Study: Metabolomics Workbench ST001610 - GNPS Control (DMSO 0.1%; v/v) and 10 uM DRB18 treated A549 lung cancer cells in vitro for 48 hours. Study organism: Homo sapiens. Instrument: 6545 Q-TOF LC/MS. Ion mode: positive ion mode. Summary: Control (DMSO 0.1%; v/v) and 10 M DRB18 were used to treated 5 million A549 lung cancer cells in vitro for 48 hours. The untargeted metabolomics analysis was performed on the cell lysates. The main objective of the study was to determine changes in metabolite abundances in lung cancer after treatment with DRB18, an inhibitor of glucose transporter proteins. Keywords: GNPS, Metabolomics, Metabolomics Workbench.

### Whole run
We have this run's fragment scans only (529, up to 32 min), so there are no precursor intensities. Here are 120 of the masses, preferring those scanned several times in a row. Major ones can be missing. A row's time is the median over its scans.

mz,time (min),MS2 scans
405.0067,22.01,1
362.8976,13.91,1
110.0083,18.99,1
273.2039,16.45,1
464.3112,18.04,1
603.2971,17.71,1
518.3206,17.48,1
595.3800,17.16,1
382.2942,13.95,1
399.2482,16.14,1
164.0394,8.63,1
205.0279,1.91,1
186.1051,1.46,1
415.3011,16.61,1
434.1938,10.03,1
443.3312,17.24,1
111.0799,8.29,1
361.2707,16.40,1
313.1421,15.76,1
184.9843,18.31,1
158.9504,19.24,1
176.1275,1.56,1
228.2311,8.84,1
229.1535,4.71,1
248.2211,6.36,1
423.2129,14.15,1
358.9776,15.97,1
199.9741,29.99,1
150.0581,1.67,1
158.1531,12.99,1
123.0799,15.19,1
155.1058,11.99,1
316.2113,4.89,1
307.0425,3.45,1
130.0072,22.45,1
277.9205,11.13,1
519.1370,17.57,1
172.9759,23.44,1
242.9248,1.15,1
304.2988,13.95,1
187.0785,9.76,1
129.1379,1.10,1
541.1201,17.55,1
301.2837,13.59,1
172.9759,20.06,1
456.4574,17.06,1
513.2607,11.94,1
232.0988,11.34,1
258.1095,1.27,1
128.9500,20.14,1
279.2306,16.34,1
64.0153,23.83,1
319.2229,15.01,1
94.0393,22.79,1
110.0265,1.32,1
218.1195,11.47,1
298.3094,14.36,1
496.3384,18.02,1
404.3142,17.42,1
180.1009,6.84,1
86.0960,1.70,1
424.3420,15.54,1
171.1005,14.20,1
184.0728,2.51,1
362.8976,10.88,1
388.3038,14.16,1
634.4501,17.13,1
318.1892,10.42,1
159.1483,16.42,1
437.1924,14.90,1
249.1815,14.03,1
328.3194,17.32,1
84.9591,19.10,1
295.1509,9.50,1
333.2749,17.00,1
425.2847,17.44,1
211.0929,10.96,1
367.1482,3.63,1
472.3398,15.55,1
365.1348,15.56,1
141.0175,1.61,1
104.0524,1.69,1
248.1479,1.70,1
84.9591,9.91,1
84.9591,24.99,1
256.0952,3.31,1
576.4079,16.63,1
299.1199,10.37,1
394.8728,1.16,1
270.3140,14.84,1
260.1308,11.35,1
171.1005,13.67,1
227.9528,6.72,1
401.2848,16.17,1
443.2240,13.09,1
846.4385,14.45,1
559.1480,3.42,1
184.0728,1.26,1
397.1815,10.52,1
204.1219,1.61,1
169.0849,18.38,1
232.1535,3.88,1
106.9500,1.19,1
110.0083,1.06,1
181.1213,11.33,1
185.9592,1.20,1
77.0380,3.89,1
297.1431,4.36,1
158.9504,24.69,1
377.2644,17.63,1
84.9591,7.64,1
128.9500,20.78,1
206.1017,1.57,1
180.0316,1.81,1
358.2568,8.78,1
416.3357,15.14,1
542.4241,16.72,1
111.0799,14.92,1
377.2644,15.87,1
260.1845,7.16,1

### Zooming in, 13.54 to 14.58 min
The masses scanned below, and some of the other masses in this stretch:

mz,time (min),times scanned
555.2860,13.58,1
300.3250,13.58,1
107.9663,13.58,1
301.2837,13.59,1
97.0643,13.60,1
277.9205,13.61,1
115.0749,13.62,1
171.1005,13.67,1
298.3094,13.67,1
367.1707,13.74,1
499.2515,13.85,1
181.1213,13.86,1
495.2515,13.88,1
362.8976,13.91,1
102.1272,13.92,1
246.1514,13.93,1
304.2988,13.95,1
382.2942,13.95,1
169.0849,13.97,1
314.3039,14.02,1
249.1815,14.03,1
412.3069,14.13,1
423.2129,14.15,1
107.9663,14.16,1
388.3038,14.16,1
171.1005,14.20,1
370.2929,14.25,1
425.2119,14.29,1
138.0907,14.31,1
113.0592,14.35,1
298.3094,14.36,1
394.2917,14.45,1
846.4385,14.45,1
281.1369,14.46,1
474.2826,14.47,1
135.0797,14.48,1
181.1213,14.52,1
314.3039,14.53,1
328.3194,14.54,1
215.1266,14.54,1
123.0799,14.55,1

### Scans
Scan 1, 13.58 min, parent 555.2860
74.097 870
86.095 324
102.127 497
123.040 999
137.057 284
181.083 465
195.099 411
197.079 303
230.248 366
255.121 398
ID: By mass alone: 102.127 C6H16N+, 86.095 C5H12N+, 74.097 C4H12N+. Formula: undetermined. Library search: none.

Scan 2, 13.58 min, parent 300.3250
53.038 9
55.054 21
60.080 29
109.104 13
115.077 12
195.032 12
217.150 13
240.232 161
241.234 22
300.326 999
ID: By mass alone: 60.080 C3H10N+, 55.054 C4H7+, 53.038 C4H5+. Formula: undetermined. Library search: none.

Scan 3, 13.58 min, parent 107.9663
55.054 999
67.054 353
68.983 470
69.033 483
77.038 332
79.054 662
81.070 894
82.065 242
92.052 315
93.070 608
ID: Formula: undetermined. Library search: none.

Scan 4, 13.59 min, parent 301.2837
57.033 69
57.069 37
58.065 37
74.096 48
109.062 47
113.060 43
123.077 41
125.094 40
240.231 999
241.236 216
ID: Ion formula C17H37N2O2+; adduct and structure open. Estimated probability 1.00.
Peak formulas, by exact mass:
240.231 C15H30NO+ (loss of C2H7NO)
113.060 C6H9O2+
74.096 C4H12N+
57.033 C3H5O+
Chance of each structure for C17H36N2O2 [M+H]+:
lauramidopropyl dimethylamine oxide, CCCCCCCCCCCC(=O)NCCC[N+](C)(C)[O-] (23%)
other (77%)

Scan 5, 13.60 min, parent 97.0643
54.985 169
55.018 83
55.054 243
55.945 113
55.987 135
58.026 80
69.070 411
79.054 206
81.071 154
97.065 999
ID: Ion C6H9O+, likely [M+H]+ of C6H8O; structure open.

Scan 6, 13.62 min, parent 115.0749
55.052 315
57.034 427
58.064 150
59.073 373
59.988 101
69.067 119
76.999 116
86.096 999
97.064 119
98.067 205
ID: Neutral losses: H2O to 97.064. By mass alone: 58.064 C3H8N+, 57.034 C3H5O+. Formula: undetermined. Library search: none.

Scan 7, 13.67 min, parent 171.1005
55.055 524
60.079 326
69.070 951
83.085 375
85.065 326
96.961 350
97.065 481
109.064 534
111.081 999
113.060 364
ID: Ion formula C9H15O3+; adduct and structure open. Estimated probability 0.95.
Peak formulas, by exact mass:
113.060 C6H9O2+ (loss of C3H6O)
111.081 C7H11O+ (loss of C2H4O2)
109.064 C7H9O+ (loss of C2H6O2)
97.065 C6H9O+ (loss of C3H6O2)
85.065 C5H9O+ (loss of C4H6O2)
83.085 C6H11+ (loss of C3H4O3)
69.070 C5H9+
55.055 C4H7+

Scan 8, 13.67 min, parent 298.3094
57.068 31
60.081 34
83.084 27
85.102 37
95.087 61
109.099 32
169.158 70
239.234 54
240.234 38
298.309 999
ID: Ion formula probably C19H40NO+.

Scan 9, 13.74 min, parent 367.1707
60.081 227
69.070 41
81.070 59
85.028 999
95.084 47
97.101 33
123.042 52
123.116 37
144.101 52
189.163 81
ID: By mass alone: 85.028 C4H5O2+, 81.070 C6H9+, 60.081 C3H10N+. Formula: undetermined. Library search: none.

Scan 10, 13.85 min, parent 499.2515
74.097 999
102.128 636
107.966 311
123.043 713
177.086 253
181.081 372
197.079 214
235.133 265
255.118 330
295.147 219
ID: By mass alone: 102.128 C6H16N+, 74.097 C4H12N+. Formula: undetermined. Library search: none.

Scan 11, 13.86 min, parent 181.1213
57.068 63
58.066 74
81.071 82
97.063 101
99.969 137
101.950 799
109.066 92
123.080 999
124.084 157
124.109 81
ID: Ion formula probably C11H17O2+. Some main peaks are unassigned, so the spectrum may be mixed.

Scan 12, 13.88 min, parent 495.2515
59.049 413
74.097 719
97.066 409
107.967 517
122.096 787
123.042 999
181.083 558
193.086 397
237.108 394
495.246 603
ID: By mass alone: 122.096 C8H12N+, 74.097 C4H12N+, 59.049 C3H7O+. Formula: undetermined. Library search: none.

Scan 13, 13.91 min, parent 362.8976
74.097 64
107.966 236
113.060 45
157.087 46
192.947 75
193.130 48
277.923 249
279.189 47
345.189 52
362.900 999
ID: By mass alone: 74.097 C4H12N+. Formula: undetermined. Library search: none.

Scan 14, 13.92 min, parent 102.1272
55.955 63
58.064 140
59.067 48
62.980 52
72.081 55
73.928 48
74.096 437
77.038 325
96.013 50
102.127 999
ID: Ion C6H16N+, likely [M+H]+ of C6H15N; structure open. Estimated probability 0.88. Class: Organonitrogen compounds.
Peak formulas, by exact mass:
102.127 C6H16N+ precursor
74.096 C4H12N+ (loss of C2H4)
72.081 C4H10N+ (loss of C2H6)
58.064 C3H8N+ (loss of C3H8)
Chance of each structure for C6H15N [M+H]+:
Triethylamine, CCN(CC)CC (11%)
hexylamine, CCCCCCN (11%)
1,3-Dimethylbutylamine, CC(C)CC(C)N (5%)
butan-2-yl-methanidyl-methylazanium, [CH2-][NH+](C)C(C)CC (4%)
other (69%)

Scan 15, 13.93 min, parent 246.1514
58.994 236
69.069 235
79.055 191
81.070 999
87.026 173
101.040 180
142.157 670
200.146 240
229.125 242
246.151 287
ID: Tentatively 2-octyl-1,3-thiazolidine-4-carboxylic acid, CCCCCCCCC1NC(C(=O)O)CS1 (C12H23NO2S, [M+H]+). Estimated probability 0.66. Class: Carboxylic acids and derivatives.
Peak formulas, by exact mass:
246.151 C12H24NO2S+ precursor
229.125 C12H21O2S+ (loss of NH3)
200.146 C11H22NS+ (loss of CH2O2)
87.026 C4H7S+
81.070 C6H9+
79.055 C6H7+
69.069 C5H9+
58.994 C2H3S+
Chance of each structure for C12H23NO2S [M+H]+:
2-octyl-1,3-thiazolidine-4-carboxylic acid, CCCCCCCCC1NC(C(=O)O)CS1 (66%)
other (34%)

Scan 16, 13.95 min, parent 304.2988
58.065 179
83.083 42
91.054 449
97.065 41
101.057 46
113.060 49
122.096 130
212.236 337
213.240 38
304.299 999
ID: Ion formula C21H38N+; adduct and structure open. Estimated probability 1.00. Class: Benzene and substituted derivatives.
Peak formulas, by exact mass:
304.299 C21H38N+ precursor
212.236 C14H30N+ (loss of C7H8)
122.096 C8H12N+
91.054 C7H7+
58.065 C3H8N+

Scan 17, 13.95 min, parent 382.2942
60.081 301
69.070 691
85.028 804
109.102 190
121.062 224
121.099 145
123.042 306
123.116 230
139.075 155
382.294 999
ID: Level 3: CAR 15:2 | C22H39NO4 | [M+H]+.
Peak formulas, by exact mass:
382.294 C22H40NO4+ precursor
139.075 C8H11O2+
123.116 C9H15+
109.102 C8H13+
85.028 C4H5O2+
69.070 C5H9+
60.081 C3H10N+

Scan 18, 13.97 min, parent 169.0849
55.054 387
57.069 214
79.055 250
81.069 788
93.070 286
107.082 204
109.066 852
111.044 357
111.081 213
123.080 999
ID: Ion formula C9H13O3+; adduct and structure open. Estimated probability 0.99.
Peak formulas, by exact mass:
123.080 C8H11O+ (loss of CH2O2)
111.081 C7H11O+ (loss of C2H2O2)
111.044 C6H7O2+ (loss of C3H6O)
109.066 C7H9O+ (loss of C2H4O2)
93.070 C7H9+ (loss of C2H4O3)
81.069 C6H9+ (loss of C3H4O3)
79.055 C6H7+ (loss of C3H6O3)
57.069 C4H9+
55.054 C4H7+

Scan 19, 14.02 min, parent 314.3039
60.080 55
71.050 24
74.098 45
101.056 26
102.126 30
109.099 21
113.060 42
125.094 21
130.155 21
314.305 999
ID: Ion formula probably C19H40NO2+.

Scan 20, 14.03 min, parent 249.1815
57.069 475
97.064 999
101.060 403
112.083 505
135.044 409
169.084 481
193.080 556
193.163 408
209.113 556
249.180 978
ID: By mass alone: 57.069 C4H9+. Formula: undetermined. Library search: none.

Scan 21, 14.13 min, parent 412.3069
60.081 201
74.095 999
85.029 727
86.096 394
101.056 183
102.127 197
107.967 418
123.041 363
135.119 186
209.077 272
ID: Level 3: CAR 16:2;O | C23H41NO5 | [M+H]+. Only the carbons, unsaturation and extra oxygens of the chain are known.
Peak formulas, by exact mass:
102.127 C6H16N+
86.096 C5H12N+
85.029 C4H5O2+
74.095 C4H12N+
60.081 C3H10N+

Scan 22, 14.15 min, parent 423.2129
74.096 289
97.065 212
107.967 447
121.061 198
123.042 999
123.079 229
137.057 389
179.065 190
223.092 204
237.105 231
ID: By mass alone: 74.096 C4H12N+. Formula: undetermined. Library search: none.

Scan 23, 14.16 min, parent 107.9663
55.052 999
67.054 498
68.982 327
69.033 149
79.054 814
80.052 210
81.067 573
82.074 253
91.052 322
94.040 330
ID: Formula: undetermined. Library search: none.

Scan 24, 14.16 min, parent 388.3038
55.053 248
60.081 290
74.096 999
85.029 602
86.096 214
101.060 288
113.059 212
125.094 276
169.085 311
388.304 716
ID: Level 3: CAR 14:0;O | C21H41NO5 | [M+H]+. Only the carbons, unsaturation and extra oxygens of the chain are known.
Peak formulas, by exact mass:
388.304 C21H42NO5+ precursor
169.085 C9H13O3+
113.059 C6H9O2+
101.060 C5H9O2+
86.096 C5H12N+
85.029 C4H5O2+
74.096 C4H12N+
60.081 C3H10N+
55.053 C4H7+

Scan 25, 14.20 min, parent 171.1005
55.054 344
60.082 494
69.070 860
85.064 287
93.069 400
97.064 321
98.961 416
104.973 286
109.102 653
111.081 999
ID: Ion formula C9H15O3+; adduct and structure open. Estimated probability 0.97.
Peak formulas, by exact mass:
111.081 C7H11O+ (loss of C2H4O2)
109.102 C8H13+ (loss of CH2O3)
97.064 C6H9O+ (loss of C3H6O2)
93.069 C7H9+ (loss of C2H6O3)
85.064 C5H9O+ (loss of C4H6O2)
69.070 C5H9+
55.054 C4H7+

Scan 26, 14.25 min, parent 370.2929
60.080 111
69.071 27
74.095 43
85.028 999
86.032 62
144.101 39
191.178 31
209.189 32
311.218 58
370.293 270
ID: CAR 14:1, C21H39NO4, [M+H]+; acylcarnitine by its class-specific fragments.
Peak formulas, by exact mass:
370.293 C21H40NO4+ precursor
85.028 C4H5O2+
74.095 C4H12N+
60.080 C3H10N+

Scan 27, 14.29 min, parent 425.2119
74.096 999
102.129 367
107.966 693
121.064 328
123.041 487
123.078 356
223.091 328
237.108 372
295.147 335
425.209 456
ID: Ion formula probably C20H34NaO8+. This spectrum alone may not be enough to confirm it. Estimated probability 0.61.
Peak formulas, by exact mass:
425.209 C20H34NaO8+ precursor
237.108 C11H18NaO4+
123.078 C6H12NaO+
123.041 C5H8NaO2+
121.064 C8H9O+

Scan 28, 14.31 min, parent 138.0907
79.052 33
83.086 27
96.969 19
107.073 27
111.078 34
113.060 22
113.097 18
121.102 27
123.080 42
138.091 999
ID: Ion formula probably C8H12NO+.

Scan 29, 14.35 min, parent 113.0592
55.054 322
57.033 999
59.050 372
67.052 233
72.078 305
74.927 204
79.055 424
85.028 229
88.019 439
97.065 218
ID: The ion at 57.033 would be the monomer if this is a proton-bound dimer. Neutral losses: C2H4 to 85.028. By mass alone: 85.028 C4H5O2+, 79.055 C6H7+, 59.050 C3H7O+, 57.033 C3H5O+, 55.054 C4H7+. Formula: undetermined. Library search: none.

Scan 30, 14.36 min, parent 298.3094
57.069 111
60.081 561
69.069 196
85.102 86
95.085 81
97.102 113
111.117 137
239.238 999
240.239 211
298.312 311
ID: Ion C19H40NO+, likely [M]+ of C19H40NO; structure open. Estimated probability 0.73.
Peak formulas, by exact mass:
298.312 C19H40NO+ precursor
239.238 C16H31O+ (loss of C3H9N)
111.117 C8H15+
97.102 C7H13+
95.085 C7H11+
85.102 C6H13+
69.069 C5H9+
60.081 C3H10N+
57.069 C4H9+
Chance of each structure for C19H40NO [M]+:
CCCCCCCCCCCCC(=O)CCC[N+](C)(C)C (in silico) (15%)
trimethyl(5-oxohexadecyl)azanium, CCCCCCCCCCCC(=O)CCCC[N+](C)(C)C (5%)
other (80%)

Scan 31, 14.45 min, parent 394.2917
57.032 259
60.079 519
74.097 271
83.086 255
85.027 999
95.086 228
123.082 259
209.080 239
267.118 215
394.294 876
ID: Ion formula probably C23H40NO4+.

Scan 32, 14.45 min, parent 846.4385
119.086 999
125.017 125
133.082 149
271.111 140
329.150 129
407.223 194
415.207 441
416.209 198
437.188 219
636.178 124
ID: By mass alone: 119.086 C9H11+. Formula: undetermined. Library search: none.

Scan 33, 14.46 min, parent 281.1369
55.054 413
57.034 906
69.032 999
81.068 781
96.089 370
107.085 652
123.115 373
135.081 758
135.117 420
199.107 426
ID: Ion formula probably C15H21O5+.

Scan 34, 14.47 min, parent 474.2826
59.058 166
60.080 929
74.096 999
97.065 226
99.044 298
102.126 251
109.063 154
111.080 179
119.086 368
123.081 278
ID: By mass alone: 123.081 C8H11O+, 119.086 C9H11+, 74.096 C4H12N+, 60.080 C3H10N+. Formula: undetermined. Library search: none.

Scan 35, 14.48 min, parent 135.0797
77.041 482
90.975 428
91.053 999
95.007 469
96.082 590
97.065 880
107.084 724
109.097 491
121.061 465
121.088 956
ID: Formula: undetermined. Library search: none.

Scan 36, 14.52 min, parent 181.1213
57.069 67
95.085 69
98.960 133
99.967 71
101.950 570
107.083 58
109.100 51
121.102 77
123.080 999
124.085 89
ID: Ion formula probably C11H17O2+. Estimated probability 0.87.
Peak formulas, by exact mass:
123.080 C8H11O+ (loss of C3H6O)
121.102 C9H13+ (loss of C2H4O2)
109.100 C8H13+ (loss of C3H4O2)
95.085 C7H11+ (loss of C4H6O2)
57.069 C4H9+

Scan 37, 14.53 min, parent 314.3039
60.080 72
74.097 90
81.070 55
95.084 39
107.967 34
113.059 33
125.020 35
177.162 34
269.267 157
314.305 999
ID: Ion formula probably C19H40NO2+. This spectrum alone may not be enough to confirm it.

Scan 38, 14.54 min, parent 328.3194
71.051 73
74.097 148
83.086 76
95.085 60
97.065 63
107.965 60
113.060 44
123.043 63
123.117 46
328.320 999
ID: Ion formula probably C20H42NO2+.

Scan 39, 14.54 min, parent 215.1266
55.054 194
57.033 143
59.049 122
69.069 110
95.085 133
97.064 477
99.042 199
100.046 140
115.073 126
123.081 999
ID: Ion C11H19O4+, likely [M+H]+ of C11H18O4; structure open. Estimated probability 0.86.
Peak formulas, by exact mass:
123.081 C8H11O+ (loss of C3H8O3)
97.064 C6H9O+
95.085 C7H11+
69.069 C5H9+
59.049 C3H7O+
57.033 C3H5O+
55.054 C4H7+

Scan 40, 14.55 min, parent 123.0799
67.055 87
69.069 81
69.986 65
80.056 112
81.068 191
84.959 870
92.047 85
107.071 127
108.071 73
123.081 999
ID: Ion formula probably C8H11O+.

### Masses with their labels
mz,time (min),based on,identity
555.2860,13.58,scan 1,no label
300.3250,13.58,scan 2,no label
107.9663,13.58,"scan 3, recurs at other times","no label (perhaps background, or a peak's tail)"
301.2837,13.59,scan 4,C17H37N2O2+
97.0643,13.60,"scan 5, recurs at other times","probably C6H8O [M+H]+ (perhaps background, or a peak's tail)"
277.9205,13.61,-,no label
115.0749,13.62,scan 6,no label
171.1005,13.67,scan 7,C9H15O3+
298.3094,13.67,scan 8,tentatively C19H40NO+
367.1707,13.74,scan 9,no label
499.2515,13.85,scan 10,no label
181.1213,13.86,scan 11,tentatively C11H17O2+ (the spectrum may be mixed)
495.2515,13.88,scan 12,no label
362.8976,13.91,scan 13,no label
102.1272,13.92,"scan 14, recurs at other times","probably C6H15N [M+H]+ (perhaps background, or a peak's tail)"
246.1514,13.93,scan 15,"tentatively 2-octyl-1,3-thiazolidine-4-carboxylic acid, C12H23NO2S [M+H]+"
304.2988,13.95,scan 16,C21H38N+
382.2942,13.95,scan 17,"CAR 15:2, C22H39NO4 [M+H]+"
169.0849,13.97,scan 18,C9H13O3+
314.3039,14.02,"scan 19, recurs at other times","tentatively C19H40NO2+ (perhaps background, or a peak's tail)"
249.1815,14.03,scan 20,no label
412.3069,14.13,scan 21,"CAR 16:2;O, C23H41NO5 [M+H]+"
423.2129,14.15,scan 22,no label
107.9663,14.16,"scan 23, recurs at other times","no label (perhaps background, or a peak's tail)"
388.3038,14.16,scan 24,"CAR 14:0;O, C21H41NO5 [M+H]+"
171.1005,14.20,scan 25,C9H15O3+
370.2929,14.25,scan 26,"CAR 14:1, C21H39NO4 [M+H]+"
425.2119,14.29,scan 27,tentatively C20H34NaO8+
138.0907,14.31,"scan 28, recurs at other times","tentatively C8H12NO+ (perhaps background, or a peak's tail)"
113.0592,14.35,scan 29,no label
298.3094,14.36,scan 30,probably C19H40NO [M]+
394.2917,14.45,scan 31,tentatively C23H40NO4+
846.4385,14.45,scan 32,no label
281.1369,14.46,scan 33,tentatively C15H21O5+
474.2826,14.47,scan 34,no label
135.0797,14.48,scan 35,no label
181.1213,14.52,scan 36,tentatively C11H17O2+
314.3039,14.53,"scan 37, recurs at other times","tentatively C19H40NO2+ (perhaps background, or a peak's tail)"
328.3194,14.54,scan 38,tentatively C20H42NO2+
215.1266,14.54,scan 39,probably C11H18O4 [M+H]+
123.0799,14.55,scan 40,tentatively C8H11O+